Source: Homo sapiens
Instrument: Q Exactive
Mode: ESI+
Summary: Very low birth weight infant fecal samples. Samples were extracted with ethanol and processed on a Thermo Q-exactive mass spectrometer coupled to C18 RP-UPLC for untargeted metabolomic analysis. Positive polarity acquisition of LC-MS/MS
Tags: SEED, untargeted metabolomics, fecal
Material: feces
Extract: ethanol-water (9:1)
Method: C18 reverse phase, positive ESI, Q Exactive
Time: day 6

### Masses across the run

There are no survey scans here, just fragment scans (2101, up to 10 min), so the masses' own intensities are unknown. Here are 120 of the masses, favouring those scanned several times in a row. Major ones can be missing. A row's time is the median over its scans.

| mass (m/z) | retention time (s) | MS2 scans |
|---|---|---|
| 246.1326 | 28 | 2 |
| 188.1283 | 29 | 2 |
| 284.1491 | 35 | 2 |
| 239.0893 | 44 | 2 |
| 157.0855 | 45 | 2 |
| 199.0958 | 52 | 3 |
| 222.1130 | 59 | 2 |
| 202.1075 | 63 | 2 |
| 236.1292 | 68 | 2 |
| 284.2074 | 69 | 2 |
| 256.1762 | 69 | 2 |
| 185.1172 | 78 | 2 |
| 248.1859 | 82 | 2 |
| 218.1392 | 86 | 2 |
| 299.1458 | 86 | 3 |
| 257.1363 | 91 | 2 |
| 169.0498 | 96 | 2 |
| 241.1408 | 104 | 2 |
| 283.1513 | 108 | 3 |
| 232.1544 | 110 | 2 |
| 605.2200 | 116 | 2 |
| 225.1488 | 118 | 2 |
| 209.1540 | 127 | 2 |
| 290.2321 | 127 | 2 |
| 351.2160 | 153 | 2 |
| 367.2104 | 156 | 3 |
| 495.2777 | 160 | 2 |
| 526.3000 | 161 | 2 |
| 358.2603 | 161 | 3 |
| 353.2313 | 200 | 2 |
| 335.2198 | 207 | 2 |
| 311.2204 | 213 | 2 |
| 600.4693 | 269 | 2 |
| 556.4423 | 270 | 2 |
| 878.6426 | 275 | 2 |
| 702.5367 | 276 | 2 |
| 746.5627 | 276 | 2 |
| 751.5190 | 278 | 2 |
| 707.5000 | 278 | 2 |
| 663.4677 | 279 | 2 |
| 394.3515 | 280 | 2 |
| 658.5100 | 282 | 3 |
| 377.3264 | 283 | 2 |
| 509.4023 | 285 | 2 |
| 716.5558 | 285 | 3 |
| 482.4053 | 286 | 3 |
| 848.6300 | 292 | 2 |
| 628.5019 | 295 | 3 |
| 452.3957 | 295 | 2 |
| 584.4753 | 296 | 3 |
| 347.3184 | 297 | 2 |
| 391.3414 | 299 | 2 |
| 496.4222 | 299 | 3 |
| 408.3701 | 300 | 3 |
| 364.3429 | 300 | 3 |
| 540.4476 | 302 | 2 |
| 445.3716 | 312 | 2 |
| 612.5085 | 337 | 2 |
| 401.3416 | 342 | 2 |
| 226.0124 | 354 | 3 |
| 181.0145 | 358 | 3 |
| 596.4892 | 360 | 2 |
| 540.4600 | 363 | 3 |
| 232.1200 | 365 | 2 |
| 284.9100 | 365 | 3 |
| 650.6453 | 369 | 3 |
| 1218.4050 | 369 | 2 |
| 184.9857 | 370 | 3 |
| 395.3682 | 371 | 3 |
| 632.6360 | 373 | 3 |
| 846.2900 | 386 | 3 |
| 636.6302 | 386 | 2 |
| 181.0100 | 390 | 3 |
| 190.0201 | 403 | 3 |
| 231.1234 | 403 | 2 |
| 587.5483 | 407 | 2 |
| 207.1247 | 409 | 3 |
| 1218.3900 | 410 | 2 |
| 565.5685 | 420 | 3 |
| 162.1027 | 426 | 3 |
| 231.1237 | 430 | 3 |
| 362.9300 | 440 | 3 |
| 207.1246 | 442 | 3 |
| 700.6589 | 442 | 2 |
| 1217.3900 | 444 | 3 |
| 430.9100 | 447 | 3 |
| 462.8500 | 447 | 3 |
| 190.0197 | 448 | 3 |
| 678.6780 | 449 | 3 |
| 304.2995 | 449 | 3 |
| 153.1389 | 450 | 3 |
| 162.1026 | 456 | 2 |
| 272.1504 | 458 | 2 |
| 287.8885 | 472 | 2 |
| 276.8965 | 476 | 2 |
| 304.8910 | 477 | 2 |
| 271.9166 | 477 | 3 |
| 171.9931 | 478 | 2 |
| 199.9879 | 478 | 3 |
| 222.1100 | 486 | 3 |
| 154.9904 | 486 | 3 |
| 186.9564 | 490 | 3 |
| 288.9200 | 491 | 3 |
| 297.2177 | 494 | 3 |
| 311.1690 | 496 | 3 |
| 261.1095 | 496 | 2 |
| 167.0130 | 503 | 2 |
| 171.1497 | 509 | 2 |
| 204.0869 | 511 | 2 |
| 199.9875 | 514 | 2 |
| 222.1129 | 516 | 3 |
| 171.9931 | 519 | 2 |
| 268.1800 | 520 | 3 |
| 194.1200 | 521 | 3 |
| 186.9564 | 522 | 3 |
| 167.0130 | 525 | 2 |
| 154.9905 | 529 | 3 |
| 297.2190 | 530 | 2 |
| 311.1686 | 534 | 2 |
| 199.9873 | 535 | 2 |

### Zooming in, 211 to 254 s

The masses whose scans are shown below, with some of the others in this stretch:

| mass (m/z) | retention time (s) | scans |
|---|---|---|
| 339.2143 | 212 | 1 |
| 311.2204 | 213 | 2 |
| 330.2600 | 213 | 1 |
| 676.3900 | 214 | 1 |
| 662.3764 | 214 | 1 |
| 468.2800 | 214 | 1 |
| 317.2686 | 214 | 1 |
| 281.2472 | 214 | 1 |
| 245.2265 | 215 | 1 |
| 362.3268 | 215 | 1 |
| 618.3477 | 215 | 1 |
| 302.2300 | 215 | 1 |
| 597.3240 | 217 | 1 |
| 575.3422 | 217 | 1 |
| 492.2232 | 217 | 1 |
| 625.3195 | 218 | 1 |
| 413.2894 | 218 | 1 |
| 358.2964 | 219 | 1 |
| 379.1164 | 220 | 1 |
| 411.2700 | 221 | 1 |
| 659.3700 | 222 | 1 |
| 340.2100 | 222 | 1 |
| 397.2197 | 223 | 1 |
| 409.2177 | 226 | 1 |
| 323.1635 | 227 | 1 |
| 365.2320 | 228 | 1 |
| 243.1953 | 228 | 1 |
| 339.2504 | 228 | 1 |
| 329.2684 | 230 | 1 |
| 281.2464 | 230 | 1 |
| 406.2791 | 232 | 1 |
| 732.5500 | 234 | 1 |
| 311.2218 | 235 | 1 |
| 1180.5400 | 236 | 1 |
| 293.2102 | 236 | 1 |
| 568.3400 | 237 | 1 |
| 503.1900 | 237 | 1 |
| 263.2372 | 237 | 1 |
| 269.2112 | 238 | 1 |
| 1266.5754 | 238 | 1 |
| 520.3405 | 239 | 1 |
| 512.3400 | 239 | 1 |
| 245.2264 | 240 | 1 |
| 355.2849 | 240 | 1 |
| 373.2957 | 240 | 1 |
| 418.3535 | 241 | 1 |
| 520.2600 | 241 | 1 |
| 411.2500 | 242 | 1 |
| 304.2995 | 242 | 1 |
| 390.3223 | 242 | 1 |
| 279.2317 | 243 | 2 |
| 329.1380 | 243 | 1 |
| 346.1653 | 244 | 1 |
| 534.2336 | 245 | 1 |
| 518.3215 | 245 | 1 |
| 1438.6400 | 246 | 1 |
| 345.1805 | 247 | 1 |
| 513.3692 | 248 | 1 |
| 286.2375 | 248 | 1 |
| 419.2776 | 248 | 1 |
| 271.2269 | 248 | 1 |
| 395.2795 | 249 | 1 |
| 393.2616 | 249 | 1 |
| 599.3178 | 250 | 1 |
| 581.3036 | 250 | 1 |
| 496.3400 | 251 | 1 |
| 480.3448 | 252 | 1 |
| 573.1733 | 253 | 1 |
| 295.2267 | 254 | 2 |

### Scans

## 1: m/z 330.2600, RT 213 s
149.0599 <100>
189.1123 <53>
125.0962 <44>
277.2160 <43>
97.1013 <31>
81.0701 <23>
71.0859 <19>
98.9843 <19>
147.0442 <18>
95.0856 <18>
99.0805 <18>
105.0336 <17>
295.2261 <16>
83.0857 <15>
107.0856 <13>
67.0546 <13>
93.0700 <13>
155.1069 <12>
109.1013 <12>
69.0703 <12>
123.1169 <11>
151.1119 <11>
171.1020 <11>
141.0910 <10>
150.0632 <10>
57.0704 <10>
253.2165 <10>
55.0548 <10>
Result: Fragments with one fitting formula: 123.1169 C9H15+, 109.1013 C8H13+, 107.0856 C8H11+, 97.1013 C7H13+, 95.0856 C7H11+, 93.0700 C7H9+, 83.0857 C6H11+, 81.0701 C6H9+, 71.0859 C5H11+, 69.0703 C5H9+, 67.0546 C5H7+, 57.0704 C4H9+, 55.0548 C4H7+. No confident formula. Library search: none.

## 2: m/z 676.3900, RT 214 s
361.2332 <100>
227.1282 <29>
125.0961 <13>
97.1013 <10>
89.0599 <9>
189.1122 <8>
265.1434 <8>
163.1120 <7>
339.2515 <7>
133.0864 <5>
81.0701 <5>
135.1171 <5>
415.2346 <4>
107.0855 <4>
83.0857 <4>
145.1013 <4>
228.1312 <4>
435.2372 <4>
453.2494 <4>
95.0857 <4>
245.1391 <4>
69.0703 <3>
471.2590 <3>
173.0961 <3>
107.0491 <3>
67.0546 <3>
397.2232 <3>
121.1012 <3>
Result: Fragments with one fitting formula: 133.0864 C6H13O3+, 97.1013 C7H13+, 89.0599 C4H9O2+, 81.0701 C6H9+. No confident formula. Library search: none.

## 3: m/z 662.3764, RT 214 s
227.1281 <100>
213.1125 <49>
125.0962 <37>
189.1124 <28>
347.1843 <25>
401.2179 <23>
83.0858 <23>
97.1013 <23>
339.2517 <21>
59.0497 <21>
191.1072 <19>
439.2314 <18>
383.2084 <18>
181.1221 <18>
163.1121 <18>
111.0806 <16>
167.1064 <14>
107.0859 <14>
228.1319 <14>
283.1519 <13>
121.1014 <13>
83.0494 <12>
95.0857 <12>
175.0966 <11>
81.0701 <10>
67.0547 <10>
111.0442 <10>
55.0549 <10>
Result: Ion formula probably C32H56NO13+.
Peak assignments:
- 55.0549 C4H7+
- 59.0497 C3H7O+
- 67.0547 C5H7+
- 81.0701 C6H9+
- 83.0494 C5H7O+
- 83.0858 C6H11+
- 95.0857 C7H11+
- 97.1013 C7H13+
- 107.0859 C8H11+
- 111.0442 C6H7O2+
- 111.0806 C7H11O+
- 121.1014 C9H13+
- 125.0962 C8H13O+
- 163.1121 C11H15O+
- 167.1064 C10H15O2+
- 175.0966 C8H15O4+
- 181.1221 C11H17O2+
- 189.1124 C9H17O4+
- 191.1072 C12H15O2+
- 213.1125 C11H17O4+
- 227.1281 C12H19O4+
- 339.2517 C20H35O4+
- 347.1843 C20H27O5+
- 383.2084 C20H31O7+
- 401.2179 C20H33O8+
- 439.2314 C23H35O8+

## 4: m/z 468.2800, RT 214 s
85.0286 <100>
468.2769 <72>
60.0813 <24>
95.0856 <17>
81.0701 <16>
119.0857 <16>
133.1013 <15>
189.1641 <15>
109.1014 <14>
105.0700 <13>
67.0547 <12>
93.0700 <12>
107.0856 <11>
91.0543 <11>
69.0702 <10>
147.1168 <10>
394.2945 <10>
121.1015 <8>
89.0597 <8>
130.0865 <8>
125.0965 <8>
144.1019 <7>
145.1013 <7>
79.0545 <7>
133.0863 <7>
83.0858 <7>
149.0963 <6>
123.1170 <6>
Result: Formula candidates: C21H42NO10+ 0.74. Assuming C21H42NO10+: assigned ions: 189.1641 C14H21+, 149.0963 C10H13O+, 147.1168 C11H15+, 145.1013 C11H13+, 133.1013 C10H13+, 133.0863 C6H13O3+, 125.0965 C8H13O+, 123.1170 C9H15+, 121.1015 C9H13+, 119.0857 C9H11+, 109.1014 C8H13+, 107.0856 C8H11+, 105.0700 C8H9+, 95.0856 C7H11+, 93.0700 C7H9+, 91.0543 C7H7+, 89.0597 C4H9O2+, 85.0286 C4H5O2+, 83.0858 C6H11+, 81.0701 C6H9+, 79.0545 C6H7+, 69.0702 C5H9+, 67.0547 C5H7+. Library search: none.

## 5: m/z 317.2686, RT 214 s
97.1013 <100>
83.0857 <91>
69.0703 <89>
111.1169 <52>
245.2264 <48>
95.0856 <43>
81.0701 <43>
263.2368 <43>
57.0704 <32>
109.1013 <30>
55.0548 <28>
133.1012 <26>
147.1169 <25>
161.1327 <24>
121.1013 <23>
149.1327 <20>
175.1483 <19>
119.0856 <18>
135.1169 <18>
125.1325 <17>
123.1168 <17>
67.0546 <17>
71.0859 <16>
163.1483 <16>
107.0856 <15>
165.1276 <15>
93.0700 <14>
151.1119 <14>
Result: C18H37O4+; most likely C18H36O4 as [M+H]+. No structure assigned.
Peak assignments:
- 55.0548 C4H7+
- 57.0704 C4H9+
- 67.0546 C5H7+
- 69.0703 C5H9+
- 71.0859 C5H11+
- 81.0701 C6H9+
- 83.0857 C6H11+
- 93.0700 C7H9+
- 95.0856 C7H11+
- 97.1013 C7H13+
- 107.0856 C8H11+
- 109.1013 C8H13+
- 111.1169 C8H15+
- 119.0856 C9H11+
- 121.1013 C9H13+
- 123.1168 C9H15+
- 125.1325 C9H17+
- 133.1012 C10H13+
- 135.1169 C10H15+
- 147.1169 C11H15+
- 149.1327 C11H17+
- 151.1119 C10H15O+
- 161.1327 C12H17+
- 163.1483 C12H19+
- 165.1276 C11H17O+
- 245.2264 C18H29+
- 263.2368 C18H31O+

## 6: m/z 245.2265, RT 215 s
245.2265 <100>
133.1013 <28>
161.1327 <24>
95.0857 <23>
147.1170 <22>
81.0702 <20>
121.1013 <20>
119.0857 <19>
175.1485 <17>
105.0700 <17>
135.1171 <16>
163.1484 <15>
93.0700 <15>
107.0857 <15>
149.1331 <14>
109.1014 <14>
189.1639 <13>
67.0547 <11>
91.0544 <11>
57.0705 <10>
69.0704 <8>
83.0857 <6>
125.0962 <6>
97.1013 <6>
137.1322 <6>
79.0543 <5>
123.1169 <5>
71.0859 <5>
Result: Ion formula C18H29+; adduct and structure open.
Peak assignments:
- 57.0705 C4H9+
- 67.0547 C5H7+
- 69.0704 C5H9+
- 71.0859 C5H11+
- 79.0543 C6H7+
- 81.0702 C6H9+
- 83.0857 C6H11+
- 91.0544 C7H7+
- 93.0700 C7H9+
- 95.0857 C7H11+
- 97.1013 C7H13+
- 105.0700 C8H9+
- 107.0857 C8H11+
- 109.1014 C8H13+
- 119.0857 C9H11+
- 121.1013 C9H13+
- 123.1169 C9H15+
- 133.1013 C10H13+
- 135.1171 C10H15+
- 137.1322 C10H17+
- 147.1170 C11H15+
- 149.1331 C11H17+
- 161.1327 C12H17+
- 163.1484 C12H19+
- 175.1485 C13H19+
- 189.1639 C14H21+
- 245.2265 C18H29+ precursor

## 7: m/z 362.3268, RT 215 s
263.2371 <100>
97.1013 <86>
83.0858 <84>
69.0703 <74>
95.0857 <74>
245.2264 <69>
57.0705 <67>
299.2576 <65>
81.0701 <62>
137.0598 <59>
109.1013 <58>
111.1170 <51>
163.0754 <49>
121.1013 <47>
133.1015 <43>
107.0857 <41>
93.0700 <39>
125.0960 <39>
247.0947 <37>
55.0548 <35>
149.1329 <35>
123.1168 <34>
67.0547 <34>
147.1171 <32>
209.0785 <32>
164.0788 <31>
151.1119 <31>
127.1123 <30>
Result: C20H44NO4+; most likely C20H40O4 as [M+NH4]+. No structure assigned.
Peak assignments:
- 55.0548 C4H7+
- 57.0705 C4H9+
- 67.0547 C5H7+
- 69.0703 C5H9+
- 81.0701 C6H9+
- 83.0858 C6H11+
- 93.0700 C7H9+
- 95.0857 C7H11+
- 97.1013 C7H13+
- 107.0857 C8H11+
- 109.1013 C8H13+
- 111.1170 C8H15+
- 121.1013 C9H13+
- 123.1168 C9H15+
- 125.0960 C8H13O+
- 127.1123 C8H15O+
- 133.1015 C10H13+
- 147.1171 C11H15+
- 149.1329 C11H17+
- 151.1119 C10H15O+
- 245.2264 C18H29+
- 263.2371 C18H31O+
- 299.2576 C18H35O3+

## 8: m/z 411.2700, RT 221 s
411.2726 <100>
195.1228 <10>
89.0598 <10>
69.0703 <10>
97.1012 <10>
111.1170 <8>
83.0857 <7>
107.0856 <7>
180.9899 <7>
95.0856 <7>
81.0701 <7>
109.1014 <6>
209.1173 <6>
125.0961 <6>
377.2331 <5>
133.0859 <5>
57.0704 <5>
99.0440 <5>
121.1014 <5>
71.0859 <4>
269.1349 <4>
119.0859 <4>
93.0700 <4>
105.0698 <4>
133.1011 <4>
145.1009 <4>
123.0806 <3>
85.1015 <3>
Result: Fragments with one fitting formula: 145.1009 C11H13+, 133.1011 C10H13+, 121.1014 C9H13+, 119.0859 C9H11+, 111.1170 C8H15+, 109.1014 C8H13+, 107.0856 C8H11+, 105.0698 C8H9+, 97.1012 C7H13+, 95.0856 C7H11+, 93.0700 C7H9+, 89.0598 C4H9O2+, 85.1015 C6H13+, 83.0857 C6H11+, 81.0701 C6H9+, 71.0859 C5H11+, 69.0703 C5H9+, 57.0704 C4H9+. Commonly read as 89.0598 (polyethylene glycol unit), though other structures fit. No confident formula. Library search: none.

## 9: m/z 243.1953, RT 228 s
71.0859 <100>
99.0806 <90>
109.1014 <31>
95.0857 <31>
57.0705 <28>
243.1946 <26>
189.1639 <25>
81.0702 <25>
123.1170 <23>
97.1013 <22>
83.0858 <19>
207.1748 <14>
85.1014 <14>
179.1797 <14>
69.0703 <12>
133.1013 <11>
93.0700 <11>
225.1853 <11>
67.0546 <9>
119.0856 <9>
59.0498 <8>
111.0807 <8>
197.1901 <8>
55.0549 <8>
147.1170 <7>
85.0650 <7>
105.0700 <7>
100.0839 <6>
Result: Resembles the [M+H-H2O]+ spectrum of FA 18:1;O2 (m/z 297.2424); the precursor differs by -C4H6. Ion formula C14H27O3+. The scaffold is a hypothesis.
Peak assignments:
- 55.0549 C4H7+
- 57.0705 C4H9+
- 59.0498 C3H7O+
- 67.0546 C5H7+
- 69.0703 C5H9+
- 71.0859 C5H11+
- 81.0702 C6H9+
- 83.0858 C6H11+
- 85.1014 C6H13+
- 93.0700 C7H9+
- 95.0857 C7H11+
- 97.1013 C7H13+
- 99.0806 C6H11O+
- 105.0700 C8H9+
- 109.1014 C8H13+
- 111.0807 C7H11O+
- 119.0856 C9H11+
- 123.1170 C9H15+
- 133.1013 C10H13+
- 147.1170 C11H15+
- 189.1639 C14H21+
- 207.1748 C14H23O+
- 225.1853 C14H25O2+
- 243.1946 C14H27O3+ precursor

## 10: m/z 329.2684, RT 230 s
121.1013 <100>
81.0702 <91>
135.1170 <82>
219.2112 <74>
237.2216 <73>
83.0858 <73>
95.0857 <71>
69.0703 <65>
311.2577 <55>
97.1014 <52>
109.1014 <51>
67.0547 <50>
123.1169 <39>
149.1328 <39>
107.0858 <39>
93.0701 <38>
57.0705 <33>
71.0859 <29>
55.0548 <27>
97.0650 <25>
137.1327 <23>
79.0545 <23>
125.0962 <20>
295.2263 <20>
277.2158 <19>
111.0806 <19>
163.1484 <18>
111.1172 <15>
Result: C19H37O4+; most likely C19H36O4 as [M+H]+. No structure assigned.
Peak assignments:
- 55.0548 C4H7+
- 57.0705 C4H9+
- 67.0547 C5H7+
- 69.0703 C5H9+
- 71.0859 C5H11+
- 79.0545 C6H7+
- 81.0702 C6H9+
- 83.0858 C6H11+
- 93.0701 C7H9+
- 95.0857 C7H11+
- 97.0650 C6H9O+
- 97.1014 C7H13+
- 107.0858 C8H11+
- 109.1014 C8H13+
- 111.0806 C7H11O+
- 111.1172 C8H15+
- 121.1013 C9H13+
- 123.1169 C9H15+
- 125.0962 C8H13O+
- 135.1170 C10H15+
- 137.1327 C10H17+
- 149.1328 C11H17+
- 163.1484 C12H19+
- 219.2112 C16H27+
- 237.2216 C16H29O+
- 277.2158 C18H29O2+
- 295.2263 C18H31O3+
- 311.2577 C19H35O3+

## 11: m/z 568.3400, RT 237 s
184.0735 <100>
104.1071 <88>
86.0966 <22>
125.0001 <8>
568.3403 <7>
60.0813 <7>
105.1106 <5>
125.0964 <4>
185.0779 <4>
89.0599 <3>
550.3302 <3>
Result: Fragments are those of a lysophosphatidylcholine. Mass fits LPC 22:6, C30H50NO7P, as [M+H]+.
Peak assignments:
- 60.0813 C3H10N+
- 86.0966 C5H12N+
- 104.1071 C5H14NO+
- 125.0001 C2H6O4P+
- 125.0964 C8H13O+
- 184.0735 C5H15NO4P+
- 568.3403 C30H51NO7P+ precursor

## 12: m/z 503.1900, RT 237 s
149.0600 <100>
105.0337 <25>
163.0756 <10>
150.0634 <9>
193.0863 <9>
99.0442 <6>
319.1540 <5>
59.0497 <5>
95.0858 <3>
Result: C26H31O10+; most likely C26H30O10 as [M+H]+. No structure assigned.
Ranked candidates for C26H30O10 [M+H]+:
- O=C(CCC(=O)OCCOCCOC(=O)c1ccccc1)OCCOCCOC(=O)c1ccccc1 (in silico), p=0.22
- none of these, p=0.78
Peak assignments:
- 59.0497 C3H7O+
- 99.0442 C5H7O2+
- 105.0337 C7H5O+
- 149.0600 C9H9O2+
- 163.0756 C10H11O2+
- 193.0863 C11H13O3+
- 319.1540 C18H23O5+

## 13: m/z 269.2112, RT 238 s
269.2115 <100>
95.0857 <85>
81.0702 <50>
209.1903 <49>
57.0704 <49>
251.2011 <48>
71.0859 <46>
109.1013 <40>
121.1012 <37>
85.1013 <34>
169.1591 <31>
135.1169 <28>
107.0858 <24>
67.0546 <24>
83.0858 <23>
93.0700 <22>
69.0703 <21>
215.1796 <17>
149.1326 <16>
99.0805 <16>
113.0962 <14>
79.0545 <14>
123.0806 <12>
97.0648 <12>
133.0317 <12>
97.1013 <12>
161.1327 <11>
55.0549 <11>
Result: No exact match. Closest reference: 8-hydroxy-8-(3-octyloxiran-2-yl)octanoic acid, CCCCCCCCC1OC1C(O)CCCCCCC(=O)O ([M+H-H2O]+ 297.2424), shifted by -28.0313 (-C2H4). Ion formula C16H29O3+. Treat the relationship as a lead only.
Peak assignments:
- 55.0549 C4H7+
- 57.0704 C4H9+
- 67.0546 C5H7+
- 69.0703 C5H9+
- 71.0859 C5H11+
- 79.0545 C6H7+
- 81.0702 C6H9+
- 83.0858 C6H11+
- 85.1013 C6H13+
- 93.0700 C7H9+
- 95.0857 C7H11+
- 97.0648 C6H9O+
- 97.1013 C7H13+
- 107.0858 C8H11+
- 109.1013 C8H13+
- 113.0962 C7H13O+
- 121.1012 C9H13+
- 123.0806 C8H11O+
- 135.1169 C10H15+
- 149.1326 C11H17+
- 215.1796 C16H23+
- 251.2011 C16H27O2+
- 269.2115 C16H29O3+ precursor

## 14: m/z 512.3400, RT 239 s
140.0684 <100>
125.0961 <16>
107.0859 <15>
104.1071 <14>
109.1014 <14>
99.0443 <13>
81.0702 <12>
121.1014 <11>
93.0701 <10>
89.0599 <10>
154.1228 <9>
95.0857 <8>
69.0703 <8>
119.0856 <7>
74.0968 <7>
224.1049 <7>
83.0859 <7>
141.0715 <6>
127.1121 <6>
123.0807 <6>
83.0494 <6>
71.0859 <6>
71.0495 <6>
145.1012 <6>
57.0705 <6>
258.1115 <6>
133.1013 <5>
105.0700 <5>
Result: Fragments with one fitting formula: 145.1012 C11H13+, 133.1013 C10H13+, 127.1121 C8H15O+, 121.1014 C9H13+, 119.0856 C9H11+, 109.1014 C8H13+, 107.0859 C8H11+, 105.0700 C8H9+, 104.1071 C5H14NO+, 95.0857 C7H11+, 93.0701 C7H9+, 89.0599 C4H9O2+, 83.0859 C6H11+, 83.0494 C5H7O+, 81.0702 C6H9+, 74.0968 C4H12N+, 71.0859 C5H11+, 71.0495 C4H7O+, 69.0703 C5H9+, 57.0705 C4H9+. No confident formula. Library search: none.

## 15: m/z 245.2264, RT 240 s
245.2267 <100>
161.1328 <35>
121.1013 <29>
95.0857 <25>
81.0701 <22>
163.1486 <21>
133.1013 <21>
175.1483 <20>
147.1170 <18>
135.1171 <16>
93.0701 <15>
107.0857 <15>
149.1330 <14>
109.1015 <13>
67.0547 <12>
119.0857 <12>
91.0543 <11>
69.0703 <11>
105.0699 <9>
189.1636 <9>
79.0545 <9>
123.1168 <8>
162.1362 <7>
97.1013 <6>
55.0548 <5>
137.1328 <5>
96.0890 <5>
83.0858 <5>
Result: Ion formula C18H29+; adduct and structure open.
Peak assignments:
- 55.0548 C4H7+
- 67.0547 C5H7+
- 69.0703 C5H9+
- 79.0545 C6H7+
- 81.0701 C6H9+
- 83.0858 C6H11+
- 91.0543 C7H7+
- 93.0701 C7H9+
- 95.0857 C7H11+
- 97.1013 C7H13+
- 105.0699 C8H9+
- 107.0857 C8H11+
- 109.1015 C8H13+
- 119.0857 C9H11+
- 121.1013 C9H13+
- 123.1168 C9H15+
- 133.1013 C10H13+
- 135.1171 C10H15+
- 137.1328 C10H17+
- 147.1170 C11H15+
- 149.1330 C11H17+
- 161.1328 C12H17+
- 163.1486 C12H19+
- 175.1483 C13H19+
- 189.1636 C14H21+
- 245.2267 C18H29+ precursor

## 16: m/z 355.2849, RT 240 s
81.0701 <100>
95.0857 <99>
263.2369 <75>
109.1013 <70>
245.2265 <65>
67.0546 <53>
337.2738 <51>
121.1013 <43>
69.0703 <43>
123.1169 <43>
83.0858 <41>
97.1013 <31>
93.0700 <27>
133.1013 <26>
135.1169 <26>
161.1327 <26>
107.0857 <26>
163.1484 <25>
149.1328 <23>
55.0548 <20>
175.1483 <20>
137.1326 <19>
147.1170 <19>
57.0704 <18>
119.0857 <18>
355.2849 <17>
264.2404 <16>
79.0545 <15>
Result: Ion formula C21H39O4+; adduct and structure open.
Peak assignments:
- 55.0548 C4H7+
- 57.0704 C4H9+
- 67.0546 C5H7+
- 69.0703 C5H9+
- 79.0545 C6H7+
- 81.0701 C6H9+
- 83.0858 C6H11+
- 93.0700 C7H9+
- 95.0857 C7H11+
- 97.1013 C7H13+
- 107.0857 C8H11+
- 109.1013 C8H13+
- 119.0857 C9H11+
- 121.1013 C9H13+
- 123.1169 C9H15+
- 133.1013 C10H13+
- 135.1169 C10H15+
- 137.1326 C10H17+
- 147.1170 C11H15+
- 149.1328 C11H17+
- 161.1327 C12H17+
- 163.1484 C12H19+
- 175.1483 C13H19+
- 245.2265 C18H29+
- 263.2369 C18H31O+
- 337.2738 C21H37O3+
- 355.2849 C21H39O4+ precursor

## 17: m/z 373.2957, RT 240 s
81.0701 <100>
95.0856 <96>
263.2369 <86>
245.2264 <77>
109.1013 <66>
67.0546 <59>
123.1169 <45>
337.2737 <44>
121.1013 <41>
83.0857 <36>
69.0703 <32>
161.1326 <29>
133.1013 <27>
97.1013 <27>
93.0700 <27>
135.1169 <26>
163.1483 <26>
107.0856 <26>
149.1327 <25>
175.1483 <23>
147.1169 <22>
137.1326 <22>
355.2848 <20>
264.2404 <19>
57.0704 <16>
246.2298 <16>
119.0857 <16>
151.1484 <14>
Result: A weak lead: MG 18:1;O, C21H40O5, [M+H]+.
Peak assignments:
- 57.0704 C4H9+
- 67.0546 C5H7+
- 69.0703 C5H9+
- 81.0701 C6H9+
- 83.0857 C6H11+
- 93.0700 C7H9+
- 95.0856 C7H11+
- 97.1013 C7H13+
- 107.0856 C8H11+
- 109.1013 C8H13+
- 119.0857 C9H11+
- 121.1013 C9H13+
- 123.1169 C9H15+
- 133.1013 C10H13+
- 135.1169 C10H15+
- 137.1326 C10H17+
- 147.1169 C11H15+
- 149.1327 C11H17+
- 151.1484 C11H19+
- 161.1326 C12H17+
- 163.1483 C12H19+
- 175.1483 C13H19+
- 245.2264 C18H29+
- 263.2369 C18H31O+
- 337.2737 C21H37O3+
- 355.2848 C21H39O4+

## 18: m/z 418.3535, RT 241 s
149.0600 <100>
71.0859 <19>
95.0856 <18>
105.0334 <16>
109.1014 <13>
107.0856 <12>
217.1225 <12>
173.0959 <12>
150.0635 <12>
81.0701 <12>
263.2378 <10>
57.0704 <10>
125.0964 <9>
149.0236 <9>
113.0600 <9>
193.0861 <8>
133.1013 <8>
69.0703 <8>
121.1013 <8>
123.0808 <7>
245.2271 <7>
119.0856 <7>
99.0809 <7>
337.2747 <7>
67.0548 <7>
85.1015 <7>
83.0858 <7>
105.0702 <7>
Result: Ion formula probably C23H48NO5+. This ion alone may not settle the call.
Peak assignments:
- 57.0704 C4H9+
- 67.0548 C5H7+
- 69.0703 C5H9+
- 71.0859 C5H11+
- 81.0701 C6H9+
- 83.0858 C6H11+
- 85.1015 C6H13+
- 95.0856 C7H11+
- 99.0809 C6H11O+
- 105.0334 C7H5O+
- 105.0702 C8H9+
- 107.0856 C8H11+
- 109.1014 C8H13+
- 113.0600 C6H9O2+
- 119.0856 C9H11+
- 121.1013 C9H13+
- 123.0808 C8H11O+
- 125.0964 C8H13O+
- 133.1013 C10H13+
- 149.0600 C9H9O2+
- 173.0959 C12H13O+
- 337.2747 C21H37O3+

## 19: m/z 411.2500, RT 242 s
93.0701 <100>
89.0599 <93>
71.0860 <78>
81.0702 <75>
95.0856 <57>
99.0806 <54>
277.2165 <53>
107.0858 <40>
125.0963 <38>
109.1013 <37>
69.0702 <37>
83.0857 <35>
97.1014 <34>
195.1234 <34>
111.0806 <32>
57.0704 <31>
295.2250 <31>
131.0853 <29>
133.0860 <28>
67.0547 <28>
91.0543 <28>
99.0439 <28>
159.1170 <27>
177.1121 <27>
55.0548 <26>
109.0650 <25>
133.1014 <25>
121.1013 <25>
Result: Elutes with scan 17, and the two masses fit one molecule, C21H40O5, as [M+H]+ there and [M+K]+ here. Without that clue: Fragments with one fitting formula: 159.1170 C12H15+, 133.1014 C10H13+, 131.0853 C10H11+, 121.1013 C9H13+, 109.1013 C8H13+, 109.0650 C7H9O+, 107.0858 C8H11+, 97.1014 C7H13+, 95.0856 C7H11+, 93.0701 C7H9+, 91.0543 C7H7+, 89.0599 C4H9O2+, 83.0857 C6H11+, 81.0702 C6H9+, 71.0860 C5H11+, 69.0702 C5H9+, 67.0547 C5H7+, 57.0704 C4H9+, 55.0548 C4H7+. Commonly read as 91.0543 (benzyl or tropylium), 89.0599 (polyethylene glycol unit), though other structures fit. Formula candidates: C21H35N2O6+ 0.35; C19H40O7P+ 0.17. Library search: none. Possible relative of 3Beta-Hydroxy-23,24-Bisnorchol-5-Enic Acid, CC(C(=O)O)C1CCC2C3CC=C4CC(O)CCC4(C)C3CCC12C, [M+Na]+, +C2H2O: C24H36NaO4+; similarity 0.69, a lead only.

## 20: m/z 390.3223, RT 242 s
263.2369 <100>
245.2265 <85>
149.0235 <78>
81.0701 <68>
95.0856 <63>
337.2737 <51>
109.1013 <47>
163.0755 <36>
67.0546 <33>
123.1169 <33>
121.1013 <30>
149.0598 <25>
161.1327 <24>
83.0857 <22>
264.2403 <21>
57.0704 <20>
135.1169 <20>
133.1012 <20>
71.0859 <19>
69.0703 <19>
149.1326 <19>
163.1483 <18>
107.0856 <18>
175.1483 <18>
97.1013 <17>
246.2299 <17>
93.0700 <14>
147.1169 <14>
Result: Comes out with scan 17, and the two masses fit one molecule, C21H40O5, as [M+H]+ there and [M+NH4]+ here. Likely the lipid MG 18:1;O (C21H40O5, [M+NH4]+).
Peak assignments:
- 57.0704 C4H9+
- 67.0546 C5H7+
- 69.0703 C5H9+
- 71.0859 C5H11+
- 81.0701 C6H9+
- 83.0857 C6H11+
- 93.0700 C7H9+
- 95.0856 C7H11+
- 97.1013 C7H13+
- 107.0856 C8H11+
- 109.1013 C8H13+
- 121.1013 C9H13+
- 123.1169 C9H15+
- 133.1012 C10H13+
- 135.1169 C10H15+
- 147.1169 C11H15+
- 149.0598 C9H9O2+
- 149.1326 C11H17+
- 161.1327 C12H17+
- 163.0755 C10H11O2+
- 163.1483 C12H19+
- 175.1483 C13H19+
- 245.2265 C18H29+
- 263.2369 C18H31O+
- 337.2737 C21H37O3+

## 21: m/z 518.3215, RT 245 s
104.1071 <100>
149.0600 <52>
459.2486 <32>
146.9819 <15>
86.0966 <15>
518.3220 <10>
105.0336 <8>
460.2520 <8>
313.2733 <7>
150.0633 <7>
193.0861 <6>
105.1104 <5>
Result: Ion formula C26H45N3NaO6+; adduct and structure open. This ion alone may not settle the call.
Peak assignments:
- 86.0966 C5H12N+
- 104.1071 C5H14NO+
- 105.0336 C7H5O+
- 149.0600 C9H9O2+
- 193.0861 C11H13O3+
- 313.2733 C19H37O3+
- 459.2486 C23H36N2NaO6+
- 518.3220 C26H45N3NaO6+ precursor

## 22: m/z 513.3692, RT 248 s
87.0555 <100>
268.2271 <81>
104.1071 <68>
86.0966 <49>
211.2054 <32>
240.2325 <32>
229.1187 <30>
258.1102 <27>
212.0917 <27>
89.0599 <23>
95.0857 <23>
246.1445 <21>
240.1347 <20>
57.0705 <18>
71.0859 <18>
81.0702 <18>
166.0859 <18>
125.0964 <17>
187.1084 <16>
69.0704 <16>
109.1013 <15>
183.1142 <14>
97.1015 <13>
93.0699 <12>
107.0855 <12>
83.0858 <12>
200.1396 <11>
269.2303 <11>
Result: C26H49N4O6+; most likely C26H48N4O6 as [M+H]+. No structure assigned.
Peak assignments:
- 57.0705 C4H9+
- 69.0704 C5H9+
- 71.0859 C5H11+
- 81.0702 C6H9+
- 83.0858 C6H11+
- 86.0966 C5H12N+
- 87.0555 C3H7N2O+
- 93.0699 C7H9+
- 95.0857 C7H11+
- 97.1015 C7H13+
- 104.1071 C5H14NO+
- 107.0855 C8H11+
- 109.1013 C8H13+
- 125.0964 C8H13O+
- 166.0859 C9H12NO2+
- 187.1084 C8H15N2O3+
- 200.1396 C9H18N3O2+
- 211.2054 C14H27O+
- 212.0917 C10H14NO4+
- 229.1187 C10H17N2O4+
- 240.1347 C11H18N3O3+
- 240.2325 C15H30NO+
- 246.1445 C10H20N3O4+
- 268.2271 C16H30NO2+

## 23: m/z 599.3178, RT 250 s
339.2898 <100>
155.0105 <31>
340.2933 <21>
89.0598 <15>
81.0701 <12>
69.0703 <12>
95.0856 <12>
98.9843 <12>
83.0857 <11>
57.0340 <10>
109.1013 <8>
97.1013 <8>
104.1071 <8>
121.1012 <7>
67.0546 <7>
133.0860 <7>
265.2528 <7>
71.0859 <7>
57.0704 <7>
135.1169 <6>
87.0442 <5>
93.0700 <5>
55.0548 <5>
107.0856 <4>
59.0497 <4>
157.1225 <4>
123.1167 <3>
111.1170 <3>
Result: Likely the lipid LPI 18:1 (C27H51O12P, [M+H]+).
Peak assignments:
- 55.0548 C4H7+
- 57.0340 C3H5O+
- 57.0704 C4H9+
- 67.0546 C5H7+
- 69.0703 C5H9+
- 71.0859 C5H11+
- 81.0701 C6H9+
- 83.0857 C6H11+
- 87.0442 C4H7O2+
- 89.0598 C4H9O2+
- 93.0700 C7H9+
- 95.0856 C7H11+
- 97.1013 C7H13+
- 98.9843 H4O4P+
- 107.0856 C8H11+
- 109.1013 C8H13+
- 121.1012 C9H13+
- 133.0860 C6H13O3+
- 135.1169 C10H15+
- 155.0105 C3H8O5P+
- 265.2528 C18H33O+
- 339.2898 C21H39O3+

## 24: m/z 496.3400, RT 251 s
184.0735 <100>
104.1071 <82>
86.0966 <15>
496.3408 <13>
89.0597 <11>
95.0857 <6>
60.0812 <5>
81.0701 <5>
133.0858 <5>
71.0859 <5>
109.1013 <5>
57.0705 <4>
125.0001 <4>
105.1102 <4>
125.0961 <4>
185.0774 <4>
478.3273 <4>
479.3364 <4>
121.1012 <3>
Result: lysophosphatidylcholine; LPC 16:0; C24H50NO7P; [M+H]+.
Peak assignments:
- 57.0705 C4H9+
- 60.0812 C3H10N+
- 71.0859 C5H11+
- 81.0701 C6H9+
- 86.0966 C5H12N+
- 95.0857 C7H11+
- 104.1071 C5H14NO+
- 109.1013 C8H13+
- 125.0001 C2H6O4P+
- 125.0961 C8H13O+
- 184.0735 C5H15NO4P+
- 496.3408 C24H51NO7P+ precursor

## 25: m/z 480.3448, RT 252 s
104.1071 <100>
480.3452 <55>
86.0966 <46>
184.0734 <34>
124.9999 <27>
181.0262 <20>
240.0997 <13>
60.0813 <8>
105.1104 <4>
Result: Ion formula C24H51NO6P+; adduct and structure open. Class: Glycerophospholipids.
Peak assignments:
- 60.0813 C3H10N+
- 86.0966 C5H12N+
- 104.1071 C5H14NO+
- 124.9999 C2H6O4P+
- 181.0262 C5H10O5P+
- 184.0734 C5H15NO4P+
- 240.0997 C8H19NO5P+
- 480.3452 C24H51NO6P+ precursor

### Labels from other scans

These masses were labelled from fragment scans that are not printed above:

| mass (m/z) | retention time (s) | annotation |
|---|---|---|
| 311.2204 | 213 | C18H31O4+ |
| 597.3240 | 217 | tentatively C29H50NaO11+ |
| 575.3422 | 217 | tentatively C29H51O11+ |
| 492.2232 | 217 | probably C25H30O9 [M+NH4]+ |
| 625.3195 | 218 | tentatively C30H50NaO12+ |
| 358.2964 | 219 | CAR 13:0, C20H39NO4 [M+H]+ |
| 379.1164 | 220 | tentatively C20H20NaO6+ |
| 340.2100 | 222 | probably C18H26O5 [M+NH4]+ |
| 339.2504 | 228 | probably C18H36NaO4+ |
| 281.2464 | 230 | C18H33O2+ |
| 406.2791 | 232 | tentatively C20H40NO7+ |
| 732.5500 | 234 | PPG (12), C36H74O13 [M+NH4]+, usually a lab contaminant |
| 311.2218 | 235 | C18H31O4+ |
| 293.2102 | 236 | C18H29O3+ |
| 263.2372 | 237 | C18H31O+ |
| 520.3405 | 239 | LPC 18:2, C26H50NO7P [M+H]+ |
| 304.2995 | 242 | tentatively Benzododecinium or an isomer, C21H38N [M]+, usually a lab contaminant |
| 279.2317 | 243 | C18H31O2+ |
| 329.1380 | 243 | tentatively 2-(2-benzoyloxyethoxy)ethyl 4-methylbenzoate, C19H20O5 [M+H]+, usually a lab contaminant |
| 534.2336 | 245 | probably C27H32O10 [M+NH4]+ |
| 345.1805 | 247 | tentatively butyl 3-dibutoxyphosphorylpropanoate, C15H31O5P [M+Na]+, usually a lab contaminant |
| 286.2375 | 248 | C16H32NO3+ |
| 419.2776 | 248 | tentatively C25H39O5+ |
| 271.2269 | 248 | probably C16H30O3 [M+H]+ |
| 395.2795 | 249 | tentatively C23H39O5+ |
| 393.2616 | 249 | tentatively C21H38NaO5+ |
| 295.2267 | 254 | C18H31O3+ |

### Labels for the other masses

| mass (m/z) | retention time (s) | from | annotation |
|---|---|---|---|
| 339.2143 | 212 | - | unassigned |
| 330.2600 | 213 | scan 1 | unassigned |
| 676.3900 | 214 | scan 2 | unassigned |
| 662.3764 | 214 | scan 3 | tentatively C32H56NO13+ |
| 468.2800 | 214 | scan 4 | unassigned |
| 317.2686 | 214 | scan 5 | probably C18H36O4 [M+H]+ |
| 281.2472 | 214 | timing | probably [M+H-2H2O]+ of the molecule that gives 317.2686 (C18H36O4) |
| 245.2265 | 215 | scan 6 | C18H29+ |
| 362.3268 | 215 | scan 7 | probably C20H40O4 [M+NH4]+ |
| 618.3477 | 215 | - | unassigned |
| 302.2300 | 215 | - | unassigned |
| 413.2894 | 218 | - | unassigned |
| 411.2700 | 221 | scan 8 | unassigned |
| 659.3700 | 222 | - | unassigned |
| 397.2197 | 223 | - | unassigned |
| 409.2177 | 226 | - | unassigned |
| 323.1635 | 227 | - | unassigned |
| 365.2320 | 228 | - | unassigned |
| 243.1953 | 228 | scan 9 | C14H27O3+ |
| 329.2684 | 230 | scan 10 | probably C19H36O4 [M+H]+ |
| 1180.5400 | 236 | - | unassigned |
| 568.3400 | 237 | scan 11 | LPC 22:6, C30H50NO7P [M+H]+ |
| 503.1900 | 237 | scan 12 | probably C26H30O10 [M+H]+ |
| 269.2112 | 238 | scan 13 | C16H29O3+ |
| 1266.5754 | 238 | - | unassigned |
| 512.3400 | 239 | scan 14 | unassigned |
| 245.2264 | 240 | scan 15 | C18H29+ |
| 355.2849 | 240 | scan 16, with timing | probably [M+H-H2O]+ of the molecule that gives 390.3223 (likely MG 18:1;O) |
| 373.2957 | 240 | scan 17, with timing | probably [M+H]+ of the molecule that gives 390.3223 (likely MG 18:1;O) |
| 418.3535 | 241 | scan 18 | tentatively C23H48NO5+ |
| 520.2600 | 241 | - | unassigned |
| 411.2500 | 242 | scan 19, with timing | probably [M+K]+ of the molecule that gives 390.3223 (likely MG 18:1;O) |
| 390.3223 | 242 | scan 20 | likely MG 18:1;O, C21H40O5 [M+NH4]+ |
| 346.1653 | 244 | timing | probably [M+NH4]+ of the molecule that gives 329.1380 (tentatively 2-(2-benzoyloxyethoxy)ethyl 4-methylbenzoate), usually a lab contaminant |
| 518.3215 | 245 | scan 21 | probably C26H45N3NaO6+ |
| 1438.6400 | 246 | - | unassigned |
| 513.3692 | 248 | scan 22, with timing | probably C26H48N4O6 [M+H]+, though it may just be [M+NH4]+ of the molecule that gives 496.3400 (LPC 16:0) |
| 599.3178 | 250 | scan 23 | likely LPI 18:1, C27H51O12P [M+H]+ |
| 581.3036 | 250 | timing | probably [M+H-H2O]+ of the molecule that gives 599.3178 (likely LPI 18:1) |
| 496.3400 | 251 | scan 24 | LPC 16:0, C24H50NO7P [M+H]+ |
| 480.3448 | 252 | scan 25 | C24H51NO6P+ |
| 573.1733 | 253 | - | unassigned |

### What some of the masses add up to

- At 214 s, 2 masses probably come from one molecule, C18H36O4: 317.2686 [M+H]+ and 281.2472 [M+H-2H2O]+.
- At 242 s, 4 masses probably come from one molecule, likely MG 18:1;O (C21H40O5): 390.3223 [M+NH4]+, 373.2957 [M+H]+, 411.2500 [M+K]+ and 355.2849 [M+H-H2O]+.
- At 243 s, 2 masses probably come from one molecule, tentatively 2-(2-benzoyloxyethoxy)ethyl 4-methylbenzoate (C19H20O5), usually a lab contaminant: 329.1380 [M+H]+ and 346.1653 [M+NH4]+.
- At 250 s, 2 masses probably come from one molecule, likely LPI 18:1 (C27H51O12P): 599.3178 [M+H]+ and 581.3036 [M+H-H2O]+.